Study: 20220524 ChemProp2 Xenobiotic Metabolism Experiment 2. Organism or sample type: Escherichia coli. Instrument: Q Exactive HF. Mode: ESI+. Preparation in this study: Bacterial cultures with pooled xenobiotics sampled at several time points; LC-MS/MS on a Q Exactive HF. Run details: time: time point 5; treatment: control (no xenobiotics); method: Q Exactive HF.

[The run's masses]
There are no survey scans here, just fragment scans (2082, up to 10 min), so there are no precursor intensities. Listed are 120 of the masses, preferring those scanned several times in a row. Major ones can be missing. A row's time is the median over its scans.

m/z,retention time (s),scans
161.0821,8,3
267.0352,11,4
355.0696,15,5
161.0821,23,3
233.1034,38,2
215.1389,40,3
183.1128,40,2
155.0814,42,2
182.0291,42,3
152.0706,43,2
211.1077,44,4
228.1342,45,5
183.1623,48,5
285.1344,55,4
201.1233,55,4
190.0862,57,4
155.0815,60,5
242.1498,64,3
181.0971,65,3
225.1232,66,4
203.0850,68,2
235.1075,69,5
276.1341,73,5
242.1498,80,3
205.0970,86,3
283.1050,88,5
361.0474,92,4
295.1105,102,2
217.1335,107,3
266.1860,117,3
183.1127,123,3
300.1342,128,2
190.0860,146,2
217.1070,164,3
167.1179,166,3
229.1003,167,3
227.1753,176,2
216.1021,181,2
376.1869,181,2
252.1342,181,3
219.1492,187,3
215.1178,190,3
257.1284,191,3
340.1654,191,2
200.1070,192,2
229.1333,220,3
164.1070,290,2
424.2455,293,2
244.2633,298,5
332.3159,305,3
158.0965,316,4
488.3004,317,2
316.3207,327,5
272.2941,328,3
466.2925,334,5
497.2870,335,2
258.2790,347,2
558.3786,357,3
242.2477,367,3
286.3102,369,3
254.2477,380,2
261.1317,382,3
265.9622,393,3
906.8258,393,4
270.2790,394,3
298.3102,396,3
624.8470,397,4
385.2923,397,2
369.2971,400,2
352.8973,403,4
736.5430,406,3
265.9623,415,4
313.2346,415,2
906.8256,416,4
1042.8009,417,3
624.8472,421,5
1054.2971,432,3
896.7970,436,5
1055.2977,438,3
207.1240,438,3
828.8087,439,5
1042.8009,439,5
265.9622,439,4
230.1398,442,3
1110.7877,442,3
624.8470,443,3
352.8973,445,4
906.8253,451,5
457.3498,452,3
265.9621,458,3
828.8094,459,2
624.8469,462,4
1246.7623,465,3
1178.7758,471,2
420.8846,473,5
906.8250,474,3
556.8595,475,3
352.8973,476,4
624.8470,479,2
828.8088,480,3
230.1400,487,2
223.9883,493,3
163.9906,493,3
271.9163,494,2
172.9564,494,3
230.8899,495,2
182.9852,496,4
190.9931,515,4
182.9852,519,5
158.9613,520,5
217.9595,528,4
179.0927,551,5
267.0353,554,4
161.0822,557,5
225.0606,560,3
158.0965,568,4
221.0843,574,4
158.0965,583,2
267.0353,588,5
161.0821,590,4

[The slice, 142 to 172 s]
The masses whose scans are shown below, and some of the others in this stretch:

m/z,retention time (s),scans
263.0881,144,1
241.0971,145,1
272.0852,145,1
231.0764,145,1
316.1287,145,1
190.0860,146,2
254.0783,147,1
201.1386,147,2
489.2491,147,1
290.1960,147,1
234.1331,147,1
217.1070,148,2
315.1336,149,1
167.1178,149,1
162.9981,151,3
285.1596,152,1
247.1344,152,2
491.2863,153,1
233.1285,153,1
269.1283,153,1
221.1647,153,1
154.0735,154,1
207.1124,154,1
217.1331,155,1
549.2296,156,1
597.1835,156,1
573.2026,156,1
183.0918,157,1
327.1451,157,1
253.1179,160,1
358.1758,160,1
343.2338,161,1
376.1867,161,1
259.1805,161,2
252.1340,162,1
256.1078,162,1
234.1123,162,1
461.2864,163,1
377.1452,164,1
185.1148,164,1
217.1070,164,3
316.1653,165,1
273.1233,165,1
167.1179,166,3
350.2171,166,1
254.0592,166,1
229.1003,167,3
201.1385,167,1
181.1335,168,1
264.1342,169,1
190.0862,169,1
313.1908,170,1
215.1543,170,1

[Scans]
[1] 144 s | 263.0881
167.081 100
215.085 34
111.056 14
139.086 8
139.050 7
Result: Tentatively 3,6-bis(2-methylsulfanylethyl)piperazine-2,5-dione, CSCCC1NC(=O)C(CCSC)NC1=O or a related isomer (C10H18N2O2S2, [M+H]+). Class: Carboxylic acids and derivatives.
Fragment ions: 215.085 C9H15N2O2S+; 167.081 C8H11N2O2+; 139.086 C7H11N2O+; 139.050 C6H7N2O2+; 111.056 C5H7N2O+

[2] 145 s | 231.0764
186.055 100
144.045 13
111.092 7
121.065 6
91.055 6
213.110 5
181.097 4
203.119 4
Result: Likely formula C12H10N2O3 ([M+H]+, ion C12H11N2O3+). Class: Indoles and derivatives.
Fragment ions: 186.055 C11H8NO2+; 144.045 C9H6NO+; 121.065 C8H9O+; 91.055 C7H7+

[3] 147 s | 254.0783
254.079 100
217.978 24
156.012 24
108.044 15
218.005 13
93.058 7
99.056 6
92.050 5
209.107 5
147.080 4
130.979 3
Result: Ion formula C13H13NNaO3+; adduct and structure open. This ion alone may not settle the call.

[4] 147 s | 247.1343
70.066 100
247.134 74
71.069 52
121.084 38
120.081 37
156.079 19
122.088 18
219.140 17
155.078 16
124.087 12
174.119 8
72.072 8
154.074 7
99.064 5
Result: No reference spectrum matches. Formula: undetermined. Precursor loses CO to 219.140. Small ions: 124.087 C6H10N3+.

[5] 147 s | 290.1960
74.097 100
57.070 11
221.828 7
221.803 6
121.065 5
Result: Ion formula C14H28NO5+; adduct and structure open. A better scan would help confirm this.
Fragment ions: 121.065 C8H9O+; 74.097 C4H12N+; 57.070 C4H9+

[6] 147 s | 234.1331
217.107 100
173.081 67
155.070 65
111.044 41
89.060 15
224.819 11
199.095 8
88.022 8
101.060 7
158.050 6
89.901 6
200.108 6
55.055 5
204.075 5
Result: Ion formula C10H20NO5+; adduct and structure open.
Fragment ions: 217.107 C10H17O5+; 173.081 C8H13O4+; 155.070 C8H11O3+; 111.044 C6H7O2+; 101.060 C5H9O2+; 89.060 C4H9O2+; 55.055 C4H7+

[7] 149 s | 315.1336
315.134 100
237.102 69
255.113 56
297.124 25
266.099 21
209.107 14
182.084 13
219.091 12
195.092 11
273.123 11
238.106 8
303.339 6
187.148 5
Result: Likely formula C17H18N2O4 ([M+H]+, ion C17H19N2O4+).
Fragment ions: 315.134 C17H19N2O4+ precursor; 297.124 C17H17N2O3+; 273.123 C15H17N2O3+; 255.113 C15H15N2O2+; 237.102 C15H13N2O+; 219.091 C15H11N2+; 209.107 C14H13N2+; 195.092 C13H11N2+; 187.148 C14H19+; 182.084 C12H10N2+•

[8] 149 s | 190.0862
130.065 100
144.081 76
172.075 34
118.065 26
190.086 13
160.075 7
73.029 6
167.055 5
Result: Level 3: related to the [M+H]+ ion of Indolelactic acid, O=C(O)C(O)Cc1c[nH]c2ccccc12, with -O (-15.9949 Da). 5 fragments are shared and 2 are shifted. Ion C11H12NO2+, neutral C11H11NO2. The scaffold is a hypothesis.
Fragment ions: 190.086 C11H12NO2+ precursor; 172.075 C11H10NO+; 160.075 C10H10NO+; 144.081 C10H10N+; 130.065 C9H8N+; 118.065 C8H8N+

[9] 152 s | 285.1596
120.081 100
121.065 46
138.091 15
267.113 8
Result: [M+H]+ of C17H20N2O2; best candidate, uncertain: 2-amino-N-[2-(4-hydroxyphenyl)ethyl]-3-phenylpropanamide, NC(Cc1ccccc1)C(=O)NCCc1ccc(O)cc1. Class: Carboxylic acids and derivatives.
Fragment ions: 138.091 C8H12NO+; 121.065 C8H9O+; 120.081 C8H10N+
Ranked candidates for C17H20N2O2 [M+H]+: 2-amino-N-[2-(4-hydroxyphenyl)ethyl]-3-phenylpropanamide, NC(Cc1ccccc1)C(=O)NCCc1ccc(O)cc1 (63%); other (37%)

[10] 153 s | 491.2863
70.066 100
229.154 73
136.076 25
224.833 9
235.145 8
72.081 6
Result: Likely formula C25H38N4O6 ([M+H]+, ion C25H39N4O6+).
Fragment ions: 235.145 C13H19N2O2+; 229.154 C11H21N2O3+; 136.076 C8H10NO+; 72.081 C4H10N+; 70.066 C4H8N+
Ranked candidates for C25H38N4O6 [M+H]+: tyrosyl-l-valyl-l-prolyl-l-leucine, CC(C)CC(NC(=O)C1CCCN1C(=O)C(NC(=O)C(N)Cc1ccc(O)cc1)C(C)C)C(=O)O (18%); CCC(C)C(NC(=O)C1CCCN1C(=O)C(NC(=O)C(N)Cc1ccc(O)cc1)C(C)C)C(=O)O (in silico) (3%); other (79%)

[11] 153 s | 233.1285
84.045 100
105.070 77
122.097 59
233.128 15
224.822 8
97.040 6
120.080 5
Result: Likely 5-oxo-N-(2-phenylethyl)pyrrolidine-2-carboxamide, O=C1CCC(C(=O)NCCc2ccccc2)N1 (C13H16N2O2, [M+H]+).
Fragment ions: 233.128 C13H17N2O2+ precursor; 122.097 C8H12N+; 120.080 C8H10N+; 105.070 C8H9+; 97.040 C4H5N2O+; 84.045 C4H6NO+
Ranked candidates for C13H16N2O2 [M+H]+: 5-oxo-N-(2-phenylethyl)pyrrolidine-2-carboxamide, O=C1CCC(C(=O)NCCc2ccccc2)N1 (75%); other (25%)

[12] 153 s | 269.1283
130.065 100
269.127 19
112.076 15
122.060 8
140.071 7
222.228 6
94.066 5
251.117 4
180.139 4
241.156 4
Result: Ion formula C16H17N2O2+; adduct and structure open.
Fragment ions: 269.127 C16H17N2O2+ precursor; 140.071 C7H10NO2+; 130.065 C9H8N+; 122.060 C7H8NO+; 112.076 C6H10NO+; 94.066 C6H8N+

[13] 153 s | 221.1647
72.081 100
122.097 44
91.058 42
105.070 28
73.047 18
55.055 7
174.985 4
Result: Likely 2-amino-3-methyl-N-(2-phenylethyl)butanamide, CC(C)C(N)C(=O)NCCc1ccccc1 (C13H20N2O, [M+H]+). Class: Carboxylic acids and derivatives.
Fragment ions: 122.097 C8H12N+; 105.070 C8H9+; 72.081 C4H10N+ valine immonium; 55.055 C4H7+
Ranked candidates for C13H20N2O [M+H]+: 2-amino-3-methyl-N-(2-phenylethyl)butanamide, CC(C)C(N)C(=O)NCCc1ccccc1 (72%); other (28%)

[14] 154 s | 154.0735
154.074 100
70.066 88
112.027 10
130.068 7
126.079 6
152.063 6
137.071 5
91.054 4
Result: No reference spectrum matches. Formula: undetermined. Precursor loses C3H6 to 112.027. Small ions: 137.071 C7H9N2O+.

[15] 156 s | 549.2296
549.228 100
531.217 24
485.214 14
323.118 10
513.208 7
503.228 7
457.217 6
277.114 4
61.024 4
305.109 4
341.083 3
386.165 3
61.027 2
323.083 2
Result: Best formula C23H27F3N10O3 as [M+H]+; not identified further.
Fragment ions: 549.228 C23H28F3N10O3+ precursor; 531.217 C23H26F3N10O2+; 513.208 C23H24F3N10O+; 485.214 C22H24F3N10+; 386.165 C17H18F2N9+; 341.083 C10H8F3N10O+

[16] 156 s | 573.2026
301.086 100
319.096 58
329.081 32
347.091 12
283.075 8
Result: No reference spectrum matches. Ranked ion formulas (unconfirmed): C35H29N2O6+ 0.08.

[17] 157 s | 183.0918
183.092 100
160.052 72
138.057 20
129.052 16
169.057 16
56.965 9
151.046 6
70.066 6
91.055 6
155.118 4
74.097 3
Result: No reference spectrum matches. Formula: undetermined.

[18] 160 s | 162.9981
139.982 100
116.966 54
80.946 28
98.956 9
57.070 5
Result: Reads as inorganic or metal-containing ion.

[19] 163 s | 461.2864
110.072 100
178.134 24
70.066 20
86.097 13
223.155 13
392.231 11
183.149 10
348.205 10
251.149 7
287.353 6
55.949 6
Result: Ion formula probably C23H37N6O4+. A better scan would help confirm this.
Fragment ions: 392.231 C22H28N6O+•; 223.155 C11H19N4O+; 183.149 C10H19N2O+; 178.134 C10H16N3+; 110.072 C5H8N3+; 86.097 C5H12N+; 70.066 C4H8N+

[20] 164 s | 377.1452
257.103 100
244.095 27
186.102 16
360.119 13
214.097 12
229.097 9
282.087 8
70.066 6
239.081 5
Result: Likely Riboflavin, Cc1cc2nc3c(=O)[nH]c(=O)nc-3n(CC(O)C(O)C(O)CO)c2cc1C (C17H20N4O6, [M+H]+).
Fragment ions: 360.119 C17H18N3O6+; 282.087 C15H12N3O3+; 239.081 C14H11N2O2+; 229.097 C13H13N2O2+; 214.097 C12H12N3O+; 186.102 C11H12N3+; 70.066 C4H8N+
Ranked candidates for C17H20N4O6 [M+H]+: Riboflavin, Cc1cc2nc3c(=O)[nH]c(=O)nc-3n(CC(O)C(O)C(O)CO)c2cc1C (81%); other (19%)

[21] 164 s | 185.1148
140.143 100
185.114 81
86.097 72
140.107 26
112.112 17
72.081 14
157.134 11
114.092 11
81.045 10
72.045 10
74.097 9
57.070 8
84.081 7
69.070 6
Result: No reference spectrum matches. Formula: undetermined. Small ions: 140.107 C8H14NO+, 114.092 C6H12NO+, 112.112 C7H14N+, 57.070 C4H9+.

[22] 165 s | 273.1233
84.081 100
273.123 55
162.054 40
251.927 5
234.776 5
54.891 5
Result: Likely formula C15H16N2O3 ([M+H]+, ion C15H17N2O3+).
Fragment ions: 273.123 C15H17N2O3+ precursor; 162.054 C9H8NO2+; 84.081 C5H10N+
Ranked candidates for C15H16N2O3 [M+H]+: 1-amino-N-(2-oxochromen-6-yl)cyclopentane-1-carboxamide, NC1(C(=O)Nc2ccc3oc(=O)ccc3c2)CCCC1 (12%); other (88%)

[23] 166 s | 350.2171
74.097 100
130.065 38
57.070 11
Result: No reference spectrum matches. Ranked ion formulas (unconfirmed): C16H32NO7+ 0.72. Small ions: 130.065 C9H8N+, 74.097 C4H12N+. Possible markers: 130.065 (indole methylene).

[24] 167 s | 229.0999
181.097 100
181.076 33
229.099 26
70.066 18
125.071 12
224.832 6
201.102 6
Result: Ion formula probably C10H17N2O2S+.
Fragment ions: 229.099 C10H17N2O2S+ precursor; 181.097 C9H13N2O2+; 125.071 C6H9N2O+; 70.066 C4H8N+

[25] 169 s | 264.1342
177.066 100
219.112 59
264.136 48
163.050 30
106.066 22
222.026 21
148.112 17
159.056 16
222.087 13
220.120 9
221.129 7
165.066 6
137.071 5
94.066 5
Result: Ion formula probably C13H18N3O3+.
Fragment ions: 264.136 C13H18N3O3+ precursor; 222.087 C10H12N3O3+; 221.129 C12H17N2O2+; 219.112 C12H15N2O2+; 177.066 C9H9N2O2+; 165.066 C8H9N2O2+; 163.050 C8H7N2O2+; 159.056 C9H7N2O+; 148.112 C10H14N+; 137.071 C7H9N2O+; 106.066 C7H8N+; 94.066 C6H8N+

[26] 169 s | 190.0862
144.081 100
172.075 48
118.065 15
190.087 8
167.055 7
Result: [M+H]+ of C11H11NO2; best candidate, uncertain: 2-hydroxy-1-(1H-indol-3-yl)propan-1-one, CC(O)C(=O)c1c[nH]c2ccccc12.
Fragment ions: 190.087 C11H12NO2+ precursor; 172.075 C11H10NO+; 144.081 C10H10N+; 118.065 C8H8N+
Ranked candidates for C11H11NO2 [M+H]+: 2-hydroxy-1-(1H-indol-3-yl)propan-1-one, CC(O)C(=O)c1c[nH]c2ccccc12 (51%); other (49%)

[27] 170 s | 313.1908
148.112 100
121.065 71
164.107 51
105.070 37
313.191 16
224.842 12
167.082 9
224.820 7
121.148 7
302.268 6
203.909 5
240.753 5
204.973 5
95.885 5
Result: Ion formula C19H25N2O2+; adduct and structure open. Class: Carboxylic acids and derivatives.
Fragment ions: 313.191 C19H25N2O2+ precursor; 167.082 C8H11N2O2+; 164.107 C10H14NO+; 148.112 C10H14N+; 121.065 C8H9O+; 105.070 C8H9+

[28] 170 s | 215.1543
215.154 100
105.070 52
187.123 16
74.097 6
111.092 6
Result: Ion formula C14H19N2+; adduct and structure open.
Fragment ions: 215.154 C14H19N2+ precursor; 187.123 C12H15N2+; 111.092 C6H11N2+; 105.070 C8H9+; 74.097 C4H12N+

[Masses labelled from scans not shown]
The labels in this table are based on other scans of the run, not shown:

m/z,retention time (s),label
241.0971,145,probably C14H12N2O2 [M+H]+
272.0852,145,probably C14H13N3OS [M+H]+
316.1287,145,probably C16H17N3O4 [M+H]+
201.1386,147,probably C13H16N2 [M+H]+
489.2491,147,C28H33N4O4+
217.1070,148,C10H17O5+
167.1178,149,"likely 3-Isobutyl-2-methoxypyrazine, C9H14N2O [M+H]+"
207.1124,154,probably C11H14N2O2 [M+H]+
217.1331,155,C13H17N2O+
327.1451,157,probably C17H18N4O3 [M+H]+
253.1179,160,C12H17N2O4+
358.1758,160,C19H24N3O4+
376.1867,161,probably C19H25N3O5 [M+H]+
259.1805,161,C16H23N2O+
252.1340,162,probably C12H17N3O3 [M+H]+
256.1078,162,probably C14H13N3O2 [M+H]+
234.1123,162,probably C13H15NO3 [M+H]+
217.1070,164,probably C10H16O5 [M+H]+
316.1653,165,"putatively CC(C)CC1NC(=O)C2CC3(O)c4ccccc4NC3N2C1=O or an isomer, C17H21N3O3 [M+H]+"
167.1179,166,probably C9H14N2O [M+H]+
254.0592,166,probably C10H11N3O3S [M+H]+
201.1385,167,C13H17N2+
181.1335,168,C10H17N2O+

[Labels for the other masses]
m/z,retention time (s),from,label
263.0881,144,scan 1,"tentatively 3,6-bis(2-methylsulfanylethyl)piperazine-2,5-dione or an isomer, C10H18N2O2S2 [M+H]+"
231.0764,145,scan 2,probably C12H10N2O3 [M+H]+
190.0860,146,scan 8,probably C11H11NO2 [M+H]+
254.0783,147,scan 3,probably C13H13NNaO3+
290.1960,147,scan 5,probably C14H28NO5+
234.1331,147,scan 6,C10H20NO5+
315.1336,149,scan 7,probably C17H18N2O4 [M+H]+
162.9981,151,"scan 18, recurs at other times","probably an inorganic or metal-containing ion (perhaps background, or a peak's tail)"
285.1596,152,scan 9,"tentatively 2-amino-N-[2-(4-hydroxyphenyl)ethyl]-3-phenylpropanamide, C17H20N2O2 [M+H]+"
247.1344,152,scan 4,unlabelled
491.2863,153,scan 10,probably C25H38N4O6 [M+H]+
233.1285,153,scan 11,"likely 5-oxo-N-(2-phenylethyl)pyrrolidine-2-carboxamide, C13H16N2O2 [M+H]+"
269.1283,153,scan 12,C16H17N2O2+
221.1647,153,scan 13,"likely 2-amino-3-methyl-N-(2-phenylethyl)butanamide, C13H20N2O [M+H]+"
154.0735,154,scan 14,unlabelled
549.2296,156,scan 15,probably C23H27F3N10O3 [M+H]+
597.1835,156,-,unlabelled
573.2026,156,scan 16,unlabelled
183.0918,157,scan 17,unlabelled
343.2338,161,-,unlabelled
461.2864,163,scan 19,tentatively C23H37N6O4+
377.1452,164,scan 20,"likely Riboflavin, C17H20N4O6 [M+H]+"
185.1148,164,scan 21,unlabelled
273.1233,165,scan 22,probably C15H16N2O3 [M+H]+
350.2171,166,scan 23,unlabelled
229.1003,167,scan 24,tentatively C10H17N2O2S+
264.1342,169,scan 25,tentatively C13H18N3O3+
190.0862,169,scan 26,"tentatively 2-hydroxy-1-(1H-indol-3-yl)propan-1-one, C11H11NO2 [M+H]+"
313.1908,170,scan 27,C19H25N2O2+
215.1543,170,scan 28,C14H19N2+